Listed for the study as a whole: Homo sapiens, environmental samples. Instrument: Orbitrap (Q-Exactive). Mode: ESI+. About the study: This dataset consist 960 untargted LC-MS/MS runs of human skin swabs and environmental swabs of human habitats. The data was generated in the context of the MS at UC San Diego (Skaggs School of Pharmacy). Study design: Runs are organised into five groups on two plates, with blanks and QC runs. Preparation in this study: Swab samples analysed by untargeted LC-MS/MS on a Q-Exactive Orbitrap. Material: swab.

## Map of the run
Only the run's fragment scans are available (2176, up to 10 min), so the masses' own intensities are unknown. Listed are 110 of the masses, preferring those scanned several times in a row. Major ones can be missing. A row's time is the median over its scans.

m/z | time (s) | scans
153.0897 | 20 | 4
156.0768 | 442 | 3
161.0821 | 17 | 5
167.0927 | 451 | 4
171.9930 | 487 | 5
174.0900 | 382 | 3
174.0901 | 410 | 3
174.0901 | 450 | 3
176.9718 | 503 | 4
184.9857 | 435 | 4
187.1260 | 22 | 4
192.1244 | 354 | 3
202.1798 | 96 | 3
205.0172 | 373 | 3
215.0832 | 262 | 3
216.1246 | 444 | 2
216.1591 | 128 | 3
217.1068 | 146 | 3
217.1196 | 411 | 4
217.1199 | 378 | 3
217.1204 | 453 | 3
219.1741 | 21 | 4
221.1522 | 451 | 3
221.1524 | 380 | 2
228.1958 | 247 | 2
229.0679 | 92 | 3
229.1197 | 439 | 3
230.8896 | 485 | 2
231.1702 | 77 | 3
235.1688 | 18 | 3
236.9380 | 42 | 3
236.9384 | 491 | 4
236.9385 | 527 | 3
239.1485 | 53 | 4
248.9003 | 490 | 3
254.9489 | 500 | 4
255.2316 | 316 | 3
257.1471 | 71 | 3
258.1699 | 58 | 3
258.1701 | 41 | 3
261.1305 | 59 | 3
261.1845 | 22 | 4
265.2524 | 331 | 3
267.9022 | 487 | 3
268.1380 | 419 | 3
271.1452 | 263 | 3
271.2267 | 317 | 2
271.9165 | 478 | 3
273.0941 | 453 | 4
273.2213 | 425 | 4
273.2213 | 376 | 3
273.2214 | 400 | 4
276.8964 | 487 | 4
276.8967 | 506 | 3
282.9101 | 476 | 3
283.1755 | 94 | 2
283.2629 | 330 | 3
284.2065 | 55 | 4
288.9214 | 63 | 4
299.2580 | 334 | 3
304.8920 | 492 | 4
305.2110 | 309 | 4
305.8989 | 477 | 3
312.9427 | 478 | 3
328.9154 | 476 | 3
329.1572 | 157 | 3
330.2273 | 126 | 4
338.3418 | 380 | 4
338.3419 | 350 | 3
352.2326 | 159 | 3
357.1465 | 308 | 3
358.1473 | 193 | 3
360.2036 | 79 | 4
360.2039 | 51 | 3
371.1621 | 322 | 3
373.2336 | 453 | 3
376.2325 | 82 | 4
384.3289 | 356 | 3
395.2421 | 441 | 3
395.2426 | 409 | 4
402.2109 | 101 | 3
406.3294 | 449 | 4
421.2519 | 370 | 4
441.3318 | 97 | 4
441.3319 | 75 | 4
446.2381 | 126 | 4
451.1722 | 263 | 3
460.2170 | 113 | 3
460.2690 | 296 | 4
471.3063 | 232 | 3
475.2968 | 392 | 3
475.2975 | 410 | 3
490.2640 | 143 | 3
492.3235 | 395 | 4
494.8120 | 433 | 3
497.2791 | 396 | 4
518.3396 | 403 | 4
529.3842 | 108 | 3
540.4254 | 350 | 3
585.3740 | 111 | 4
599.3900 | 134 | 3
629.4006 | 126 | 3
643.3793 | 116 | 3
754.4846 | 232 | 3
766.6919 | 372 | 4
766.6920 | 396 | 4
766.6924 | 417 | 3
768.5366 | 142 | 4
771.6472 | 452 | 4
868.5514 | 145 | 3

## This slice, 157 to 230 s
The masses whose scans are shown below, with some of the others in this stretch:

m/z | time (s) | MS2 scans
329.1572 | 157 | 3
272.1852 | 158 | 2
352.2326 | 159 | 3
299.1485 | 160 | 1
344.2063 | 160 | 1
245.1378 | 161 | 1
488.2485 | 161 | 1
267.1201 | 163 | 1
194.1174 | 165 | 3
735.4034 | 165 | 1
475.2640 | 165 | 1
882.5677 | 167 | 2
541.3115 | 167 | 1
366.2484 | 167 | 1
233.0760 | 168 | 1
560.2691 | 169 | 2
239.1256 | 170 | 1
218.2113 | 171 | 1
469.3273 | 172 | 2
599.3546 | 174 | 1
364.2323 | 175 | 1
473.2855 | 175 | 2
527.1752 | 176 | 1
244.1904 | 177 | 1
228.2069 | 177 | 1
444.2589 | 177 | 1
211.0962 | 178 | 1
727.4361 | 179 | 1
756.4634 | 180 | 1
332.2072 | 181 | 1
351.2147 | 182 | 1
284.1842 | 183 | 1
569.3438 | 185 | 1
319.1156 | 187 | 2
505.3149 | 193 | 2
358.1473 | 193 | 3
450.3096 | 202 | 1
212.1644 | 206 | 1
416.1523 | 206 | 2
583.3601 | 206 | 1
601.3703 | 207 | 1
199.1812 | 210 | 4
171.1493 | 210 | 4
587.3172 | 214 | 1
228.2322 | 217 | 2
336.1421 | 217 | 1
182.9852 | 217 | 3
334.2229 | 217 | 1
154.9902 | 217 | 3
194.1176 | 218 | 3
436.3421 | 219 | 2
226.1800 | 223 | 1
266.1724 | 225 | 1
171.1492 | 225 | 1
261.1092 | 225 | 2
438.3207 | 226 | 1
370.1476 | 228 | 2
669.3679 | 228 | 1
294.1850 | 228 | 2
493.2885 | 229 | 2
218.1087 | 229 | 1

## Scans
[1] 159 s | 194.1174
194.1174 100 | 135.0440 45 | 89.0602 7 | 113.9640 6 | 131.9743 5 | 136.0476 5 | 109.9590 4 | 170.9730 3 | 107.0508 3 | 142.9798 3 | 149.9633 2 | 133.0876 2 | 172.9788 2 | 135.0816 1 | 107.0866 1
Ion formula C11H16NO2+; adduct and structure open. A better scan would help confirm this.
Annotated peaks: 135.0440 = C8H7O2+ (C3H9N lost); 194.1174 = precursor

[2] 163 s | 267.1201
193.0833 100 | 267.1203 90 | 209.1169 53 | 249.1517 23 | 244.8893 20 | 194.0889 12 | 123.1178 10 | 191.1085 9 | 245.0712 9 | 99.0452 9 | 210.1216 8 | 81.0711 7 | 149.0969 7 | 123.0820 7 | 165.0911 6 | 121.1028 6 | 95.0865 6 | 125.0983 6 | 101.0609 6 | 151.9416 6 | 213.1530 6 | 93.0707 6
Likely formula C12H20O5 ([M+Na]+, ion C12H20NaO5+).
Annotated peaks: 93.0707 = C7H9+ (C5H11NaO5 lost); 95.0865 = C7H11+ (C5H9NaO5 lost); 99.0452 = C5H7O2+ (C7H13NaO3 lost); 101.0609 = C5H9O2+ (C7H11NaO3 lost); 123.1178 = C9H15+ (C3H5NaO5 lost); 149.0969 = C10H13O+; 165.0911 = C10H13O2+; 193.0833 = C9H14NaO3+ (C3H6O2 lost); 209.1169 = C12H17O3+; 267.1203 = precursor

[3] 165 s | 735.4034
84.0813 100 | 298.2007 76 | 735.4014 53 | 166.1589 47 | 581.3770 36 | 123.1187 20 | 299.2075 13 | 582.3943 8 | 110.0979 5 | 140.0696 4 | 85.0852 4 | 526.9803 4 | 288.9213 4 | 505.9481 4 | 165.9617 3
Small ions: 166.1589 C11H20N+, 84.0813 C5H10N+. Possible markers: 84.0813 (lysine or pipecolate immonium).

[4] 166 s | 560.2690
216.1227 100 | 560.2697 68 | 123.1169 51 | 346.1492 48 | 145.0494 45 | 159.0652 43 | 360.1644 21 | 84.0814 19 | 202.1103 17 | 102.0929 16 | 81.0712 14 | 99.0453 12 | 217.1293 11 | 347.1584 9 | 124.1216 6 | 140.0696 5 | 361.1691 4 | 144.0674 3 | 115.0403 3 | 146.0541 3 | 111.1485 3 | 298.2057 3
Small ions: 123.1169 C9H15+, 84.0814 C5H10N+. Possible markers: 84.0814 (lysine or pipecolate immonium).

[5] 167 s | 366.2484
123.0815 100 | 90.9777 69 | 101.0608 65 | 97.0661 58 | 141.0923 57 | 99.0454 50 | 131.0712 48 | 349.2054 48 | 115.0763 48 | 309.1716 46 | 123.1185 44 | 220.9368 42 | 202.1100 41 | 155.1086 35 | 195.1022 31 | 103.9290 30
Best ion formula, uncertain: C17H36NO7+. Another ion of the same compound would help confirm this.

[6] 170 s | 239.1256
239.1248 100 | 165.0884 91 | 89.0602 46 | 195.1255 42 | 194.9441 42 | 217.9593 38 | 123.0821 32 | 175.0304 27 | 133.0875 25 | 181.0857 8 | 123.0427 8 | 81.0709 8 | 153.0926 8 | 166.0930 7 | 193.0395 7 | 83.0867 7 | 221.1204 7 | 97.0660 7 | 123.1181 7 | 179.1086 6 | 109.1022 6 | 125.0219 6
Best ion formula, uncertain: C11H20NaO4+.

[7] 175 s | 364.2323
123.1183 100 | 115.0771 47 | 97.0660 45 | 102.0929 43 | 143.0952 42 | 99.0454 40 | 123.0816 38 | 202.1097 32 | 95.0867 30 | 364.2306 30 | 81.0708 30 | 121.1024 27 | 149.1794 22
Best ion formula, uncertain: C17H34NO7+. Another ion of the same compound would help confirm this.

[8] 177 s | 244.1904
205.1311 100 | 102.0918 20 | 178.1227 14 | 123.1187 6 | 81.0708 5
Best ion formula, uncertain: C13H26NO3+. Some main peaks are unassigned, so the spectrum may be mixed.

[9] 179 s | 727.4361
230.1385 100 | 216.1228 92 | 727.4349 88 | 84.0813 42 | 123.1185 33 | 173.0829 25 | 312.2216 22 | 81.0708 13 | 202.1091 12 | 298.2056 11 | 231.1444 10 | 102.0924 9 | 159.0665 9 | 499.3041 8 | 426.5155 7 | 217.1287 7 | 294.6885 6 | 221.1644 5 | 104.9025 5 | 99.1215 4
Small ions: 173.0829 C9H9N4+, 84.0813 C5H10N+. Possible markers: 84.0813 (lysine or pipecolate immonium).

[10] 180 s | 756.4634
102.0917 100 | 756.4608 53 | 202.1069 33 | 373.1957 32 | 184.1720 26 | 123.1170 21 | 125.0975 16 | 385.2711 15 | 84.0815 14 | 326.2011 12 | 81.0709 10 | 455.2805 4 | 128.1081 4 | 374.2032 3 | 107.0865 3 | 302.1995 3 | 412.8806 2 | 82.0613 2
Small ions: 123.1170 C9H15+, 102.0917 C5H12NO+, 84.0815 C5H10N+.

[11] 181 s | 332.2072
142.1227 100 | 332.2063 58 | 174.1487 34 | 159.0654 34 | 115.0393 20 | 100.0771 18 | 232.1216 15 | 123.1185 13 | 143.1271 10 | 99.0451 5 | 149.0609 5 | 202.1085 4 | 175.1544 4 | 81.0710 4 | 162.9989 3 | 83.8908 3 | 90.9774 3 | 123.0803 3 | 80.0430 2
Best ion formula, uncertain: C16H30NO6+. A better scan would help confirm this.
Annotated peaks: 99.0451 = C5H7O2+; 115.0393 = C5H7O3+; 142.1227 = C8H16NO+ (C8H14O5 lost); 149.0609 = C9H9O2+; 159.0654 = C7H11O4+ (C9H19NO2 lost); 174.1487 = C9H20NO2+ (C7H10O4 lost); 202.1085 = C9H16NO4+ (C7H14O2 lost); 332.2063 = precursor

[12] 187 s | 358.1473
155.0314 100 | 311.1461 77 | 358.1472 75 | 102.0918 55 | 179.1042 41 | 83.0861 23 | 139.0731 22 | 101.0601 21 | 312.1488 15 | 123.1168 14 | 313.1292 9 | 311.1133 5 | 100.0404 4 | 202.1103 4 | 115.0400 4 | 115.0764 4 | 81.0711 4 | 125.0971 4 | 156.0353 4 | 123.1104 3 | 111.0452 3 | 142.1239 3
Small ions: 123.1168 C9H15+, 102.0918 C5H12NO+, 101.0601 C5H9O2+, 83.0861 C6H11+.

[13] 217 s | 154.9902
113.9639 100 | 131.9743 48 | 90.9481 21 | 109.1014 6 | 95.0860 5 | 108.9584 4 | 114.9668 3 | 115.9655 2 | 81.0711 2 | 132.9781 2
Likely inorganic or metal-containing ion.

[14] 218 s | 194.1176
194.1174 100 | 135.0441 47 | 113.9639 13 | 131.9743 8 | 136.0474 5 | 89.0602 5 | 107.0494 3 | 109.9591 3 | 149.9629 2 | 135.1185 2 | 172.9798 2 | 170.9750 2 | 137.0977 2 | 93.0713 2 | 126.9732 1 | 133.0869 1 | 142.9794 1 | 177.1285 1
Best ion formula, uncertain: C11H16NO2+.
Candidates for C11H16NO2 [M]+, with the chance of each: (4-carboxyphenyl)methyl-trimethylazanium, C[N+](C)(C)Cc1ccc(C(=O)O)cc1, p=0.12; not listed, p=0.88
Annotated peaks: 107.0494 = C7H7O+ (C4H9NO lost); 135.0441 = C8H7O2+ (C3H9N lost); 194.1174 = precursor

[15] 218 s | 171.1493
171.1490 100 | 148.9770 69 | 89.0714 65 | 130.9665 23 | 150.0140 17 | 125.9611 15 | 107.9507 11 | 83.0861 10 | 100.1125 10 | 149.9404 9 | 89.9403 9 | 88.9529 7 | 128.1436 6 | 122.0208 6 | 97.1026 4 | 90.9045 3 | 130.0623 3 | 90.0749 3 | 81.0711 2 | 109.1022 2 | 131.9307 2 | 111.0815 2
Best ion formula, uncertain: C9H19N2O+.

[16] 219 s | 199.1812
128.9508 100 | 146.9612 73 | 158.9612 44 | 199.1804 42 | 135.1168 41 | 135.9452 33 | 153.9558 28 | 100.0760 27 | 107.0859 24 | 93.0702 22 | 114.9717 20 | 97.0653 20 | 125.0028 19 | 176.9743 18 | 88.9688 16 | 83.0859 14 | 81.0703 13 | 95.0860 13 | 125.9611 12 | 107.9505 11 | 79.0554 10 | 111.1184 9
Best ion formula, uncertain: C11H23N2O+. The call may need more than this one scan. Some main peaks are unassigned, so the spectrum may be mixed.

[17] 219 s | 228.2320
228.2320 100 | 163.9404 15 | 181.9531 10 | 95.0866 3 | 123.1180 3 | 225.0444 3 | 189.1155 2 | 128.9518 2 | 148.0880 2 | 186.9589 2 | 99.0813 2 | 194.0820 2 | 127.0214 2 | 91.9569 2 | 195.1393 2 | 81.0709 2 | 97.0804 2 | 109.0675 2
Ion formula C14H30NO+; adduct and structure open. A better scan would help confirm this.

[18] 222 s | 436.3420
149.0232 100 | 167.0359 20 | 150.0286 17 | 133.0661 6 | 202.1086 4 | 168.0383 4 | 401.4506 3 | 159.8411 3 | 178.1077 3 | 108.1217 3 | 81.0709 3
Ion formula C26H46NO4+; adduct and structure open. A better scan would help confirm this.
Candidates for C26H42O4 [M+NH4]+, with the chance of each: Diisononyl phthalate, CC(C)CCCCCCOC(=O)c1ccccc1C(=O)OCCCCCCC(C)C, p=0.09; Dinonyl phthalate, CCCCCCCCCOC(=O)c1ccccc1C(=O)OCCCCCCCCC, p=0.03; Di(2,6-dimethyl-4-heptyl) phthalate, CC(C)CC(CC(C)C)OC(=O)c1ccccc1C(=O)OC(CC(C)C)CC(C)C, p=0.03; not listed, p=0.85
Annotated peaks: 133.0661 = C9H9O+; 149.0232 = C8H5O3+; 202.1086 = C9H16NO4+

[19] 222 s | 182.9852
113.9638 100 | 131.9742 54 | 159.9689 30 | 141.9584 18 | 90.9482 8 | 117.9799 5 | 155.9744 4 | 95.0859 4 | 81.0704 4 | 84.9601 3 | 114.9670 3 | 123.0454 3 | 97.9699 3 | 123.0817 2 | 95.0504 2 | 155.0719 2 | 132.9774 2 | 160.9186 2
Likely inorganic or metal-containing ion.

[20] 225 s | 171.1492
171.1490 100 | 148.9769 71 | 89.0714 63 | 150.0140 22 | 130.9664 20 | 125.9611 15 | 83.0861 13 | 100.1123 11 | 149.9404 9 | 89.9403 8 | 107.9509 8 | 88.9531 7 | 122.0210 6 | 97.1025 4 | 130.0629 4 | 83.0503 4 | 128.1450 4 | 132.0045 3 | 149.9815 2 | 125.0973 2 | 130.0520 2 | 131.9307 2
Best ion formula, uncertain: C9H19N2O+.

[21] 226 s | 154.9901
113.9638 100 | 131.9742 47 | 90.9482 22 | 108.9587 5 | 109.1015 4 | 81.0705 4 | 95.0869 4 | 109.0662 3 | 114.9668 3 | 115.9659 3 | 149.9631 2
Probably not a sample metabolite as such: iron adduct ion, FeC4H7N2O+.

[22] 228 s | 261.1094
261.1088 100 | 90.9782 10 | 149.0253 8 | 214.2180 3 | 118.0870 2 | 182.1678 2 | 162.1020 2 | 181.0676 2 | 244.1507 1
Best ion formula, uncertain: C13H18NaO4+. A better scan would help confirm this.

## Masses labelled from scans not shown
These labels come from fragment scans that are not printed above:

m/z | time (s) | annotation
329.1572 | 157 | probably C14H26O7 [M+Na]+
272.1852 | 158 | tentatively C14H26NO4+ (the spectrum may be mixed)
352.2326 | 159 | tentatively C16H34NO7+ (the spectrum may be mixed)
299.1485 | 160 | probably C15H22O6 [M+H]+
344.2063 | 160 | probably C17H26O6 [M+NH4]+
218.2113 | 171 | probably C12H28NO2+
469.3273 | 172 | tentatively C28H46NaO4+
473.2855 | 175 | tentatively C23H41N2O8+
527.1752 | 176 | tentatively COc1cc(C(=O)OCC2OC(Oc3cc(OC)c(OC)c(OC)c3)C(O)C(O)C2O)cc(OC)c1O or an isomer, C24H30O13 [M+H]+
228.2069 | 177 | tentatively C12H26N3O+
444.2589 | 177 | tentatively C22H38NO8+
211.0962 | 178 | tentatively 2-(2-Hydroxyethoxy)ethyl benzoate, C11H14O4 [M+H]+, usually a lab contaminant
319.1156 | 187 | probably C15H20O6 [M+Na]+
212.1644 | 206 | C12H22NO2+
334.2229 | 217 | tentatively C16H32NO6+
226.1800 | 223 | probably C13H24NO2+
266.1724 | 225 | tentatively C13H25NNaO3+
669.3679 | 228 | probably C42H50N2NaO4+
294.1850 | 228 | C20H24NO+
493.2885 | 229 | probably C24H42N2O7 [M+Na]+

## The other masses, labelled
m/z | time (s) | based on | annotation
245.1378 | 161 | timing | probably [M+H]+ of the molecule that gives 267.1201 (C12H20O5)
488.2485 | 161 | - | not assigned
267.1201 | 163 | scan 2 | probably C12H20O5 [M+Na]+
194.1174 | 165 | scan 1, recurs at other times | probably C11H16NO2+ (perhaps background, or a peak's tail)
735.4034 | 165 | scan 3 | not assigned
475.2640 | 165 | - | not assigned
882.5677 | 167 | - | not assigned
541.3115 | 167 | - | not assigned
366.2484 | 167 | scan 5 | tentatively C17H36NO7+
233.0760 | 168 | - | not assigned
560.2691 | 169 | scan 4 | not assigned
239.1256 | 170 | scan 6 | tentatively C11H20NaO4+
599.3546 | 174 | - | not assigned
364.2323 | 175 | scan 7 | tentatively C17H34NO7+
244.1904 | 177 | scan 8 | tentatively C13H26NO3+ (the spectrum may be mixed)
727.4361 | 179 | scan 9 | not assigned
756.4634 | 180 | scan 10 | not assigned
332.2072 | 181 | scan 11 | tentatively C16H30NO6+
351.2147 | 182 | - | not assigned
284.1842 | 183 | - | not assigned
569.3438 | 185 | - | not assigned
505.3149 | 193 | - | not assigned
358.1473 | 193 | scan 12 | not assigned
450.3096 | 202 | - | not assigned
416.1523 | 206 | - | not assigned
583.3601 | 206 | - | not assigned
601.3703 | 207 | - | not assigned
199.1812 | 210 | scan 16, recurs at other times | tentatively C11H23N2O+ (the spectrum may be mixed) (perhaps background, or a peak's tail)
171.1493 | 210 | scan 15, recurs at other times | tentatively C9H19N2O+ (perhaps background, or a peak's tail)
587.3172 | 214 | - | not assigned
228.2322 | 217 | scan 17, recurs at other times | probably C14H30NO+ (perhaps background, or a peak's tail)
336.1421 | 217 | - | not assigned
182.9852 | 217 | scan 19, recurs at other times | probably an inorganic or metal-containing ion (perhaps background, or a peak's tail)
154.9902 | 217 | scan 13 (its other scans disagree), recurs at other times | probably an inorganic or metal-containing ion (perhaps background, or a peak's tail)
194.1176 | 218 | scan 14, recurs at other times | tentatively C11H16NO2+ (perhaps background, or a peak's tail)
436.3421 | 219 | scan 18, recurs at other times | probably C26H46NO4+ (perhaps background, or a peak's tail)
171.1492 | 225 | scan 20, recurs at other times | tentatively C9H19N2O+ (perhaps background, or a peak's tail)
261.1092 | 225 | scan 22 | tentatively C13H18NaO4+
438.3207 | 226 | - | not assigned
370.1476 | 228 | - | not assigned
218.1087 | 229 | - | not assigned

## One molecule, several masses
- At 163 s, 2 masses probably come from one molecule, C12H20O5: 267.1201 [M+Na]+ and 245.1378 [M+H]+.